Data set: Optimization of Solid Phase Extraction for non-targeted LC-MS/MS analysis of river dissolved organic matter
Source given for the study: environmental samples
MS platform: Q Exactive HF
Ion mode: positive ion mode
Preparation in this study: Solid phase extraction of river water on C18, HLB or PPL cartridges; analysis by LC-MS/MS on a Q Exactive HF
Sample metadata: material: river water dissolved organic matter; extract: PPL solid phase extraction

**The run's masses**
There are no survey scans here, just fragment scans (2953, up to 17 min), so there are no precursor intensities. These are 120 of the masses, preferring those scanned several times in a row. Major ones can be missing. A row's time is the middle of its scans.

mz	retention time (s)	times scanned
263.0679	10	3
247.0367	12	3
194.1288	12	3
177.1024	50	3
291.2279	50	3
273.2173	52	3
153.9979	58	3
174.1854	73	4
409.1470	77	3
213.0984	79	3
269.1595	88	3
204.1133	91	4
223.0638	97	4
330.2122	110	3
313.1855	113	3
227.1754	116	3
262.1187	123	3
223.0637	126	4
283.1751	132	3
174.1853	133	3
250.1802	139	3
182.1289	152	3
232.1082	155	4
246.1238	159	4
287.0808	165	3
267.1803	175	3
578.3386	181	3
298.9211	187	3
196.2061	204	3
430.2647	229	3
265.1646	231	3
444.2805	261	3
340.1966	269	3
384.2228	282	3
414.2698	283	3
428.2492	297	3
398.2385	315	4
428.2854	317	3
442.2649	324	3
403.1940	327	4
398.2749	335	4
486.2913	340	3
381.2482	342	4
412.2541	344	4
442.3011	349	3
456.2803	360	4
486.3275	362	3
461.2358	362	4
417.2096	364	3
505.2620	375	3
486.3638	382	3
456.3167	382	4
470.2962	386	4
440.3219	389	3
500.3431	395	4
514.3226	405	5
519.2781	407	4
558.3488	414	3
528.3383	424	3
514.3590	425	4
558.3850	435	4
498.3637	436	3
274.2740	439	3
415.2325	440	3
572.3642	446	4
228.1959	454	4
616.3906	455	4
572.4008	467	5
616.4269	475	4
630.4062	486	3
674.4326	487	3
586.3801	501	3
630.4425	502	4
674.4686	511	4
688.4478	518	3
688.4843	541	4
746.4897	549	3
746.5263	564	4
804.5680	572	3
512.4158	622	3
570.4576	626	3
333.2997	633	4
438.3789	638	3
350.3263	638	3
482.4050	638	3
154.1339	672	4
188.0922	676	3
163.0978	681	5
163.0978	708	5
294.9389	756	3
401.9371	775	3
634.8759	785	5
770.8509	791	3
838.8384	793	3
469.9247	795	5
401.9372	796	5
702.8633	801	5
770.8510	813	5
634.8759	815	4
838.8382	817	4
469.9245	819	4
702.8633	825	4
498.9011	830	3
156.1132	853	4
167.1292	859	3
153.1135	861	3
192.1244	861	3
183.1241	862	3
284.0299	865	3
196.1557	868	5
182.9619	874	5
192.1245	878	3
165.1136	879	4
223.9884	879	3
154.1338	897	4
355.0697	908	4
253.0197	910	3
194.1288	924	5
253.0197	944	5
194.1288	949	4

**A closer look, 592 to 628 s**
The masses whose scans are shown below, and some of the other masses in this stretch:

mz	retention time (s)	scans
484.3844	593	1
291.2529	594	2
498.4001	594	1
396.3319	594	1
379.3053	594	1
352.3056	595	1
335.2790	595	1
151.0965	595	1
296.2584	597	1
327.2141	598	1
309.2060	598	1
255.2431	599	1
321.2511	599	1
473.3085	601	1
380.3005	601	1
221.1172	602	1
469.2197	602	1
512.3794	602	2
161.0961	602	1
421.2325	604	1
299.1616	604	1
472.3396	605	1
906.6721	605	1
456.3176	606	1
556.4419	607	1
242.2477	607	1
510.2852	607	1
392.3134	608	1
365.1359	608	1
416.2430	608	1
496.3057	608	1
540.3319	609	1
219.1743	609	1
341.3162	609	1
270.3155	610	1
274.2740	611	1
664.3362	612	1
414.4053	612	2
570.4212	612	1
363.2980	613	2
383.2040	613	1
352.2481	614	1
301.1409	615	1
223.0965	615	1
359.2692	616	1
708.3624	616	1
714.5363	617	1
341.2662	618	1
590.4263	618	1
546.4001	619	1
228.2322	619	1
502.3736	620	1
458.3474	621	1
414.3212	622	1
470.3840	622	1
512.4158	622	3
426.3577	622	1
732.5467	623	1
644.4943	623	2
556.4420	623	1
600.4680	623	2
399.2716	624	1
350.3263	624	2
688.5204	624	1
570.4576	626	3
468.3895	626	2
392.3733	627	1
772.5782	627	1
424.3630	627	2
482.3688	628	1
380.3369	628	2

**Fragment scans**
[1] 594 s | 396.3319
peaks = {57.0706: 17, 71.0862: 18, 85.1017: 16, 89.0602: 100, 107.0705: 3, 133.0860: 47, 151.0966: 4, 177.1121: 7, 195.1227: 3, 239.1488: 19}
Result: Tentatively 2-[2-[2-[2-(2-decoxyethoxy)ethoxy]ethoxy]ethoxy]ethanol, CCCCCCCCCCOCCOCCOCCOCCOCCO or a related isomer (C20H42O6, [M+NH4]+). Confidence 0.52. Class: Organooxygen compounds.

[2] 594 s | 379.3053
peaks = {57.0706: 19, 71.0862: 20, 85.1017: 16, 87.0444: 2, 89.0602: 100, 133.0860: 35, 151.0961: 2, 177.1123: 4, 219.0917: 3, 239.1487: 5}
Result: Elutes with scan 1, and together they fit one molecule, C20H42O6, as [M+NH4]+ there and [M+H]+ here. Tentatively 2-[2-[2-[2-(2-decoxyethoxy)ethoxy]ethoxy]ethoxy]ethanol, CCCCCCCCCCOCCOCCOCCOCCOCCO or a related isomer (C20H42O6, [M+H]+). Confidence 0.63.

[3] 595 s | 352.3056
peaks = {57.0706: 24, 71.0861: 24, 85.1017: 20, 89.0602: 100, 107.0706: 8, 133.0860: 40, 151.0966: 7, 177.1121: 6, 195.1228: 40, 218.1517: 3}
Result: Tentatively 2-[2-[2-(2-decoxyethoxy)ethoxy]ethoxy]ethanol, CCCCCCCCCCOCCOCCOCCOCCO or a related isomer (C18H38O5, [M+NH4]+). Confidence 0.58.

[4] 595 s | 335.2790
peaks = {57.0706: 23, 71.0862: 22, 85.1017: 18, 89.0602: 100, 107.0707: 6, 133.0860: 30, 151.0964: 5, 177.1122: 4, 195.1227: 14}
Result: Comes out with scan 3, and together they fit one molecule, C18H38O5, as [M+NH4]+ there and [M+H]+ here. Tentatively 2-[2-[2-(2-decoxyethoxy)ethoxy]ethoxy]ethanol, CCCCCCCCCCOCCOCCOCCOCCO or a related isomer (C18H38O5, [M+H]+). Confidence 0.70.

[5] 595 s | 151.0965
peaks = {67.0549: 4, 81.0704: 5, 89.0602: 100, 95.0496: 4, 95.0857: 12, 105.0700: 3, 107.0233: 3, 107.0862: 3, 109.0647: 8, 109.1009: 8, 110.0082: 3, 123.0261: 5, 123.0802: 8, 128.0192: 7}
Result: Tentatively Triethylene glycol, OCCOCCOCCO or a related isomer (C6H14O4, [M+H]+). Confidence 0.52. Class: Organooxygen compounds.
Possible structures for C6H14O4 [M+H]+ (probability):
  Triethylene glycol, OCCOCCOCCO: 0.45
  none of these: 0.55

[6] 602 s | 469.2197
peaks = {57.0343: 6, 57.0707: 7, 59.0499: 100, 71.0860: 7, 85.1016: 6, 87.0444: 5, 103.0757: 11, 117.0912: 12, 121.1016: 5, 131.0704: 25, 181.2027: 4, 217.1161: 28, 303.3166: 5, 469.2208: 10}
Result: Fragments with one fitting formula: 131.0704 C6H11O3+, 117.0912 C6H13O2+, 103.0757 C5H11O2+, 85.1016 C6H13+, 71.0860 C5H11+.

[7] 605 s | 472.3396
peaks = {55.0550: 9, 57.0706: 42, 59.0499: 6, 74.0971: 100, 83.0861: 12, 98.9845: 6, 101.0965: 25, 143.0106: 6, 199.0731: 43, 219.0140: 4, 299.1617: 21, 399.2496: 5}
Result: Fragments with one fitting formula: 101.0965 C6H13O+, 83.0861 C6H11+.

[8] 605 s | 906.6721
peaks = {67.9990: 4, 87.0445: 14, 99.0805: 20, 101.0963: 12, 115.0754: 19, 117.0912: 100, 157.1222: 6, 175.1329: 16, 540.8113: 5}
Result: Likely CC(O)COC(C)COC(C)COC(C)COC(C)COC(C)COC(C)COC(C)COC(C)COC(C)COC(C)COC(C)COC(C)COC(C)COC(C)CO (C45H92O16, [M+NH4]+). Confidence 0.76.
Possible structures for C45H92O16 [M+NH4]+ (probability):
  CC(O)COC(C)COC(C)COC(C)COC(C)COC(C)COC(C)COC(C)COC(C)COC(C)COC(C)COC(C)COC(C)COC(C)COC(C)CO: 0.76
  none of these: 0.24

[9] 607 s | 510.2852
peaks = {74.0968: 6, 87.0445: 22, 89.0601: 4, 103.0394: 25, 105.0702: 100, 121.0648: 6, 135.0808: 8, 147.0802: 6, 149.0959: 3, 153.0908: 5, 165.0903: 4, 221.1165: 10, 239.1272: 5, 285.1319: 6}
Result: Fragments with one fitting formula: 135.0808 C9H11O+, 105.0702 C8H9+, 103.0394 C4H7O3+, 87.0445 C4H7O2+, 74.0968 C4H12N+.

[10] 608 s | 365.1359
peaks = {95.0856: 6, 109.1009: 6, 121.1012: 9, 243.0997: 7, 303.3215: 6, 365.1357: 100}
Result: Ion formula probably C20H22NaO5+. Confidence 0.69.
Possible structures for C20H22O5 [M+Na]+ (probability):
  COc1cc2cc(c1OC)Oc1ccc(cc1)CCC(=O)OCCC2: 0.14
  Phaseollidin, CC(C)(O)CCc1c(O)ccc2c1OC1c3ccc(O)cc3OCC21: 0.03
  none of these: 0.83

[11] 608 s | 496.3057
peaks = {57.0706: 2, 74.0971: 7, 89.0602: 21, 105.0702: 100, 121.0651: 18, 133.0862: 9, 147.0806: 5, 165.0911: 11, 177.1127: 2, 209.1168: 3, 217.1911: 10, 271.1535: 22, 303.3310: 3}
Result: Fragments with one fitting formula: 133.0862 C6H13O3+, 121.0651 C8H9O+, 105.0702 C8H9+, 89.0602 C4H9O2+.

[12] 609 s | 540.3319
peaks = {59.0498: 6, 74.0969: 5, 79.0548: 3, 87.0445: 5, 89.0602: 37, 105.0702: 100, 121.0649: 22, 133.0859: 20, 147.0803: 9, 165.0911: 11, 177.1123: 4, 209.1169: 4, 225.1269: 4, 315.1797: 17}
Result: Fragments with one fitting formula: 147.0803 C10H11O+, 133.0859 C6H13O3+, 121.0649 C8H9O+, 105.0702 C8H9+, 89.0602 C4H9O2+.

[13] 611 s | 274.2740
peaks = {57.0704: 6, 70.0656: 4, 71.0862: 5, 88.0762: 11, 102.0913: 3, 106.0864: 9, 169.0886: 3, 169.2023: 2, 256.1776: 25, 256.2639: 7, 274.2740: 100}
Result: Losses from the precursor: H2O to 256.2639. Tentatively Lauryldiethanolamine, CCCCCCCCCCCCN(CCO)CCO or a related isomer (C16H35NO2, [M+H]+). Confidence 0.61.

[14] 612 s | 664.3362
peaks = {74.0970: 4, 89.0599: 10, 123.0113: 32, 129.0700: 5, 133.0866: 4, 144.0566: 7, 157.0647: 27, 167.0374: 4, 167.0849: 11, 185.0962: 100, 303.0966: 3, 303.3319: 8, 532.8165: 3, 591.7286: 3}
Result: Fragments with one fitting formula: 157.0647 C11H9O+, 89.0599 C4H9O2+.

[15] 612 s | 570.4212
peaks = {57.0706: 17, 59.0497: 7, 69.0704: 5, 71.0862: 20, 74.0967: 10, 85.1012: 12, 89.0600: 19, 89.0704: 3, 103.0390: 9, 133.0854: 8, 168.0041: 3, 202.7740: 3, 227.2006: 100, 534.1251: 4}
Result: [M+NH4]+ of C28H56O10; probably CCCCCCCCCCCC(=O)OCCOCCOCCOCCOCCOCCOCCOCCO or a near isomer. Confidence 0.74.

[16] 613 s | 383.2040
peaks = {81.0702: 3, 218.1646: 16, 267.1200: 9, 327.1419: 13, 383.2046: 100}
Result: Losses from the precursor: C4H8 to 327.1419. Likely Tributyl citrate, CCCCOC(=O)CC(O)(CC(=O)OCCCC)C(=O)OCCCC (C18H32O7, [M+Na]+). Confidence 0.90.
Possible structures for C18H32O7 [M+Na]+ (probability):
  Tributyl citrate, CCCCOC(=O)CC(O)(CC(=O)OCCCC)C(=O)OCCCC: 0.90
  none of these: 0.10

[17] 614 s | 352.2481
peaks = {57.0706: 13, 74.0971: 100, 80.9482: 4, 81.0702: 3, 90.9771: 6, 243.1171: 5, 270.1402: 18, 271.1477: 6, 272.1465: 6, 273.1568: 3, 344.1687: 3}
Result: Ion formula C20H34NO4+; adduct and structure open. A better scan would help confirm this. Confidence 0.90.

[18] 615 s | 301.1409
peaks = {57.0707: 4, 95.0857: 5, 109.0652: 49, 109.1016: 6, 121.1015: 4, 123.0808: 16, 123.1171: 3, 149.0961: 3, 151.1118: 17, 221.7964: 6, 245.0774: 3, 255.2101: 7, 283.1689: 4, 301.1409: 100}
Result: Ion formula probably C16H22NaO4+. Confidence 0.51.

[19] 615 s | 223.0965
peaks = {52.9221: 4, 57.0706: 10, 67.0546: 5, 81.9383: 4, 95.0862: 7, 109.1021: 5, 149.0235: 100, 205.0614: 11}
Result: Likely Monobutyl phthalate, CCCCOC(=O)c1ccccc1C(=O)O (C12H14O4, [M+H]+). Confidence 0.77. Class: Benzene and substituted derivatives.
Possible structures for C12H14O4 [M+H]+ (probability):
  Monobutyl phthalate, CCCCOC(=O)c1ccccc1C(=O)O: 0.77
  none of these: 0.23

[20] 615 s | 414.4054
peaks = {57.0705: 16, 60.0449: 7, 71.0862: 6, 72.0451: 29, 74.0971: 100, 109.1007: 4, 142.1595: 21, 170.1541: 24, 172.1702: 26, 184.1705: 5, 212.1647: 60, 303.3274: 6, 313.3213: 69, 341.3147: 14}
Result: Fragments with one fitting formula: 172.1702 C10H22NO+, 170.1541 C10H20NO+, 142.1595 C9H20N+, 60.0449 C2H6NO+.

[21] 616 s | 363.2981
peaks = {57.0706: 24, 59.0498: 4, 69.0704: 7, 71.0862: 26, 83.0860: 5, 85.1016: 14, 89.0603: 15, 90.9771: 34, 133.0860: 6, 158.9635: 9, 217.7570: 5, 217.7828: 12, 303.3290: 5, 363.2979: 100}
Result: C20H40N2NaO2+; most likely C20H40N2O2 as [M+Na]+. No structure assigned. Another ion of the same compound would help confirm this. Confidence 0.84.

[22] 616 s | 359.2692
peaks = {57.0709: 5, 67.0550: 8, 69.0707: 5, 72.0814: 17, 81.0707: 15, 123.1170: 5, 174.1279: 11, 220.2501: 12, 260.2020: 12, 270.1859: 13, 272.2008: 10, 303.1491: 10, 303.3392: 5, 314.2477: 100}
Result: Losses from the precursor: CH3NO to 314.2477. C22H35N2O2+; most likely C22H34N2O2 as [M+H]+. No structure assigned. Confidence 0.79.
Possible structures for C22H34N2O2 [M+H]+ (probability):
  C=C1CCC2(N=C=O)C(C)CCC3C(C)CC(CC(C)(C)NC=O)C1C32: 0.05
  2-(1-decyl-5-methoxy-2-methylindol-3-yl)acetamide, CCCCCCCCCCn1c(C)c(CC(N)=O)c2cc(OC)ccc21: 0.05
  none of these: 0.90

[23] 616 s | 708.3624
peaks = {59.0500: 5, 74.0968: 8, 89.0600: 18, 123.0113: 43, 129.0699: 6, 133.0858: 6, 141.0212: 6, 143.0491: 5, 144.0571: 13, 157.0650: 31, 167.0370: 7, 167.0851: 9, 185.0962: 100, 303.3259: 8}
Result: Fragments with one fitting formula: 143.0491 C10H7O+, 133.0858 C6H13O3+, 129.0699 C10H9+, 89.0600 C4H9O2+, 74.0968 C4H12N+. Ranked ion formulas (unconfirmed): C33H58NO13S+ 0.20.

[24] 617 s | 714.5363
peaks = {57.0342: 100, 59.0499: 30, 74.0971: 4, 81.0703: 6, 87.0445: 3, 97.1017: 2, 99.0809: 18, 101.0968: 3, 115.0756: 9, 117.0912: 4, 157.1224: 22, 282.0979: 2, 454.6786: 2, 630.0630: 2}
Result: Ion formula probably C36H76NO12+. Confidence 0.57.
Possible structures for C36H72O12 [M+NH4]+ (probability):
  C=CCOCC(C)OCC(C)OCC(C)OCC(C)OCC(C)OCC(C)OCC(C)OCC(C)OCC(C)OCC(C)OCC(C)O (in silico): 0.14
  none of these: 0.86

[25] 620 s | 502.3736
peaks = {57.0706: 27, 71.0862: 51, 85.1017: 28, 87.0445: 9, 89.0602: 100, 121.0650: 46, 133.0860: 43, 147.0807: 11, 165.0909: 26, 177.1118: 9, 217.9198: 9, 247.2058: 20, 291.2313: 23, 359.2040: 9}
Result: C27H52NO7+; most likely C27H48O7 as [M+NH4]+. No structure assigned. Confidence 0.96.
Possible structures for C27H48O7 [M+NH4]+ (probability):
  CCCCCCC(C)(C)c1ccc(OCCOCCOCCOCCOCCOCCO)cc1: 0.21
  CCCCCCCCCc1ccc(OCCOCCOCCOCCOCCOCCO)cc1: 0.14
  none of these: 0.65

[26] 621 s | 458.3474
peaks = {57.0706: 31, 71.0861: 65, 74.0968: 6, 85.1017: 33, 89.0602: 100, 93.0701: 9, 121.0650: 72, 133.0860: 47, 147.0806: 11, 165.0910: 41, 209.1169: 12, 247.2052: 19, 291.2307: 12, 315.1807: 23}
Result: Tentatively CCCCCCCCCc1ccc(OCCOCCOCCOCCOCCO)cc1 or a related isomer (C25H44O6, [M+NH4]+). Confidence 0.51.
Possible structures for C25H44O6 [M+NH4]+ (probability):
  CCCCCCCCCc1ccc(OCCOCCOCCOCCOCCO)cc1: 0.17
  CCCCCCC(C)(C)c1ccc(OCCOCCOCCOCCOCCO)cc1: 0.13
  none of these: 0.70

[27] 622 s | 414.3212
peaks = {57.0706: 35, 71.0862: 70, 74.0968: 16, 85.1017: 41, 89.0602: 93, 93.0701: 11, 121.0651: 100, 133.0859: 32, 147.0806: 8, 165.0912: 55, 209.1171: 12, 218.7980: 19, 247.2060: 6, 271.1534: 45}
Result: Tentatively nonoxynol 4, CCCCCCCCCc1ccc(OCCOCCOCCOCCO)cc1 or a related isomer (C23H40O5, [M+NH4]+). Confidence 0.51.

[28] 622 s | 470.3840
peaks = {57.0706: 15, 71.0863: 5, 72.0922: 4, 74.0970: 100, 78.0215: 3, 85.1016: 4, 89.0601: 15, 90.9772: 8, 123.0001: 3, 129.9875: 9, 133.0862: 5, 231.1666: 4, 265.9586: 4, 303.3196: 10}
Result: Ion formula probably C27H52NO5+. Confidence 0.58.

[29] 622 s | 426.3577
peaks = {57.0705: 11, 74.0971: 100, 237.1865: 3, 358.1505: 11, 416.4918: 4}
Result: Ion formula probably C25H48NO4+. Confidence 0.68.

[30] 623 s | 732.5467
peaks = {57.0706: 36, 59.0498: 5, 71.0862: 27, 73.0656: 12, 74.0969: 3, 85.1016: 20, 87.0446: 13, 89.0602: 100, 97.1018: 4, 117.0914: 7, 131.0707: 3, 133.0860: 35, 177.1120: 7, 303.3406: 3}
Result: Tentatively CCCCCCCCCCCCOCCOCCOCCOCCOCCOCCOCCOCCOCCOCCOCCOCCO or a related isomer (C36H74O13, [M+NH4]+). Confidence 0.55.

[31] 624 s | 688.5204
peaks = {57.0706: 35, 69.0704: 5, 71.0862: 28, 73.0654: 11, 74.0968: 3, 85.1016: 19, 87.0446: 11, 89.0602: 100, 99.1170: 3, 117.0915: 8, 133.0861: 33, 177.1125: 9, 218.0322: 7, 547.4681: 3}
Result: Tentatively CCCCCCCCCCCCOCCOCCOCCOCCOCCOCCOCCOCCOCCOCCOCCO or a related isomer (C34H70O12, [M+NH4]+). Confidence 0.57.

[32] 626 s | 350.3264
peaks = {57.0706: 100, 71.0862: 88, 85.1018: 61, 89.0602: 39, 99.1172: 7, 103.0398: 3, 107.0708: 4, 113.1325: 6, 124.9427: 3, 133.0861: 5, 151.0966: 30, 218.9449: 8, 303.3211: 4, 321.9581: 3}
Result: Tentatively 2-[2-(2-tridecoxyethoxy)ethoxy]ethanol, CCCCCCCCCCCCCOCCOCCOCCO or a related isomer (C19H40O4, [M+NH4]+). Confidence 0.55.

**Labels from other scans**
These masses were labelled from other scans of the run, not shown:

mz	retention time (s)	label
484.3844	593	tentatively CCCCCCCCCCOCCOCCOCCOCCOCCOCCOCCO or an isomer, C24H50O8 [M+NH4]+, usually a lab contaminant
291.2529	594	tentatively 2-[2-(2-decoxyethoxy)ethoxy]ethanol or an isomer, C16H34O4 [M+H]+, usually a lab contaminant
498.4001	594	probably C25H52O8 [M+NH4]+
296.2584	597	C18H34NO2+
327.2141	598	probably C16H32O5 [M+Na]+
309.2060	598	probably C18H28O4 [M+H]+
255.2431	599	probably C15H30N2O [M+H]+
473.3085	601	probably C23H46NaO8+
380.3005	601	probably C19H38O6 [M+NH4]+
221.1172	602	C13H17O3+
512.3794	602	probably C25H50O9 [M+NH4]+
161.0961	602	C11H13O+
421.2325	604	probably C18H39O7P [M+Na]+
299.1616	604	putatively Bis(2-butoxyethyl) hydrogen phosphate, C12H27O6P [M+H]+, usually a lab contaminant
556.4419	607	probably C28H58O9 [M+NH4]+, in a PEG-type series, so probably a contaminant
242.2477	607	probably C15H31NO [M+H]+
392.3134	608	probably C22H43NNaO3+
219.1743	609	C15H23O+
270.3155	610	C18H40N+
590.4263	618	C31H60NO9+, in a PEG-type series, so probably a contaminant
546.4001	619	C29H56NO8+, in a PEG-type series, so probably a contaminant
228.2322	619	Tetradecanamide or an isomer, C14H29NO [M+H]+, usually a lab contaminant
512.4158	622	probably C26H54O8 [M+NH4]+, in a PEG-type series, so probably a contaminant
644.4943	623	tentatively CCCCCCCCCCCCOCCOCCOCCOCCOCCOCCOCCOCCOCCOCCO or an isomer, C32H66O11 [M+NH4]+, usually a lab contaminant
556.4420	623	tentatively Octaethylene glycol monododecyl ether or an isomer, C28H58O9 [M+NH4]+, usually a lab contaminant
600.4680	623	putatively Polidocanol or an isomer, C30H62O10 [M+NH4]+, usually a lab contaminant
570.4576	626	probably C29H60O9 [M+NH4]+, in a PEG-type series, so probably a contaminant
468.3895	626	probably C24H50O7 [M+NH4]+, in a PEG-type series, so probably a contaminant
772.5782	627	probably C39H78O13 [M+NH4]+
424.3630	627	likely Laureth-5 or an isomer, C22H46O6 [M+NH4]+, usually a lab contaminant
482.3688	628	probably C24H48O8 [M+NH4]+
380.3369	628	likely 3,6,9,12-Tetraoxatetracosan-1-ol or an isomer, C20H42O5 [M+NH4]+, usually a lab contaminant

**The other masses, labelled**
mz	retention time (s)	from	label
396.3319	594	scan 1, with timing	probably [M+NH4]+ of the molecule that gives 379.3053 (C20H42O6), usually a lab contaminant
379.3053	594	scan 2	tentatively 2-[2-[2-[2-(2-decoxyethoxy)ethoxy]ethoxy]ethoxy]ethanol or an isomer, C20H42O6 [M+H]+, usually a lab contaminant
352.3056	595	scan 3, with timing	probably [M+NH4]+ of the molecule that gives 335.2790 (C18H38O5), usually a lab contaminant
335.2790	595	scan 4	tentatively 2-[2-[2-(2-decoxyethoxy)ethoxy]ethoxy]ethanol or an isomer, C18H38O5 [M+H]+, usually a lab contaminant
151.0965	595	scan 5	tentatively Triethylene glycol or an isomer, C6H14O4 [M+H]+, usually a lab contaminant
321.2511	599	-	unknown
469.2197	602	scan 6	unknown
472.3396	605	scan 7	unknown
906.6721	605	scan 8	likely CC(O)COC(C)COC(C)COC(C)COC(C)COC(C)COC(C)COC(C)COC(C)COC(C)COC(C)COC(C)COC(C)COC(C)COC(C)CO, C45H92O16 [M+NH4]+, usually a lab contaminant
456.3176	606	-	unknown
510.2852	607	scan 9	unknown
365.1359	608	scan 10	tentatively C20H22NaO5+
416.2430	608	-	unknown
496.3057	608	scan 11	unknown
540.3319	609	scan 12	unknown
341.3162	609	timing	probably [M+H]+ of the molecule that gives 363.2980 (C20H40N2O2)
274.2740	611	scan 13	tentatively Lauryldiethanolamine or an isomer, C16H35NO2 [M+H]+, usually a lab contaminant
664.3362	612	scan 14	unknown
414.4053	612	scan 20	unknown
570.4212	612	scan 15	likely CCCCCCCCCCCC(=O)OCCOCCOCCOCCOCCOCCOCCOCCO or an isomer, C28H56O10 [M+NH4]+, usually a lab contaminant
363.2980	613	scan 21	probably C20H40N2O2 [M+Na]+
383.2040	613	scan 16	likely Tributyl citrate, C18H32O7 [M+Na]+, usually a lab contaminant
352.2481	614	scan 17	probably C20H34NO4+
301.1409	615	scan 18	tentatively C16H22NaO4+
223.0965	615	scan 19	likely Monobutyl phthalate, C12H14O4 [M+H]+, usually a lab contaminant
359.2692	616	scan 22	probably C22H34N2O2 [M+H]+
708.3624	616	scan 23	unknown
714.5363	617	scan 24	tentatively C36H76NO12+
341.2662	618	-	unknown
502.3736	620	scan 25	probably C27H48O7 [M+NH4]+, in a PEG-type series, so probably a contaminant
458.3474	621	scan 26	tentatively CCCCCCCCCc1ccc(OCCOCCOCCOCCOCCO)cc1 or an isomer, C25H44O6 [M+NH4]+, usually a lab contaminant
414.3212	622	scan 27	tentatively nonoxynol 4 or an isomer, C23H40O5 [M+NH4]+, usually a lab contaminant
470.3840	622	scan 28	tentatively C27H52NO5+
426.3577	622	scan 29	tentatively C25H48NO4+
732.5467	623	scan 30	tentatively CCCCCCCCCCCCOCCOCCOCCOCCOCCOCCOCCOCCOCCOCCOCCOCCO or an isomer, C36H74O13 [M+NH4]+, usually a lab contaminant
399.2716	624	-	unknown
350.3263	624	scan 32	tentatively 2-[2-(2-tridecoxyethoxy)ethoxy]ethanol or an isomer, C19H40O4 [M+NH4]+, usually a lab contaminant
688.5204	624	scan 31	tentatively CCCCCCCCCCCCOCCOCCOCCOCCOCCOCCOCCOCCOCCOCCOCCO or an isomer, C34H70O12 [M+NH4]+, usually a lab contaminant
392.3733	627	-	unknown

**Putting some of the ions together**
- At 594 s, 2 masses probably come from one molecule, tentatively 2-[2-[2-[2-(2-decoxyethoxy)ethoxy]ethoxy]ethoxy]ethanol or an isomer (C20H42O6), usually a lab contaminant: 379.3053 [M+H]+ and 396.3319 [M+NH4]+.
- At 595 s, 2 masses probably come from one molecule, tentatively 2-[2-[2-(2-decoxyethoxy)ethoxy]ethoxy]ethanol or an isomer (C18H38O5), usually a lab contaminant: 335.2790 [M+H]+ and 352.3056 [M+NH4]+.
- At 613 s, 2 masses probably come from one molecule, C20H40N2O2: 363.2980 [M+Na]+ and 341.3162 [M+H]+.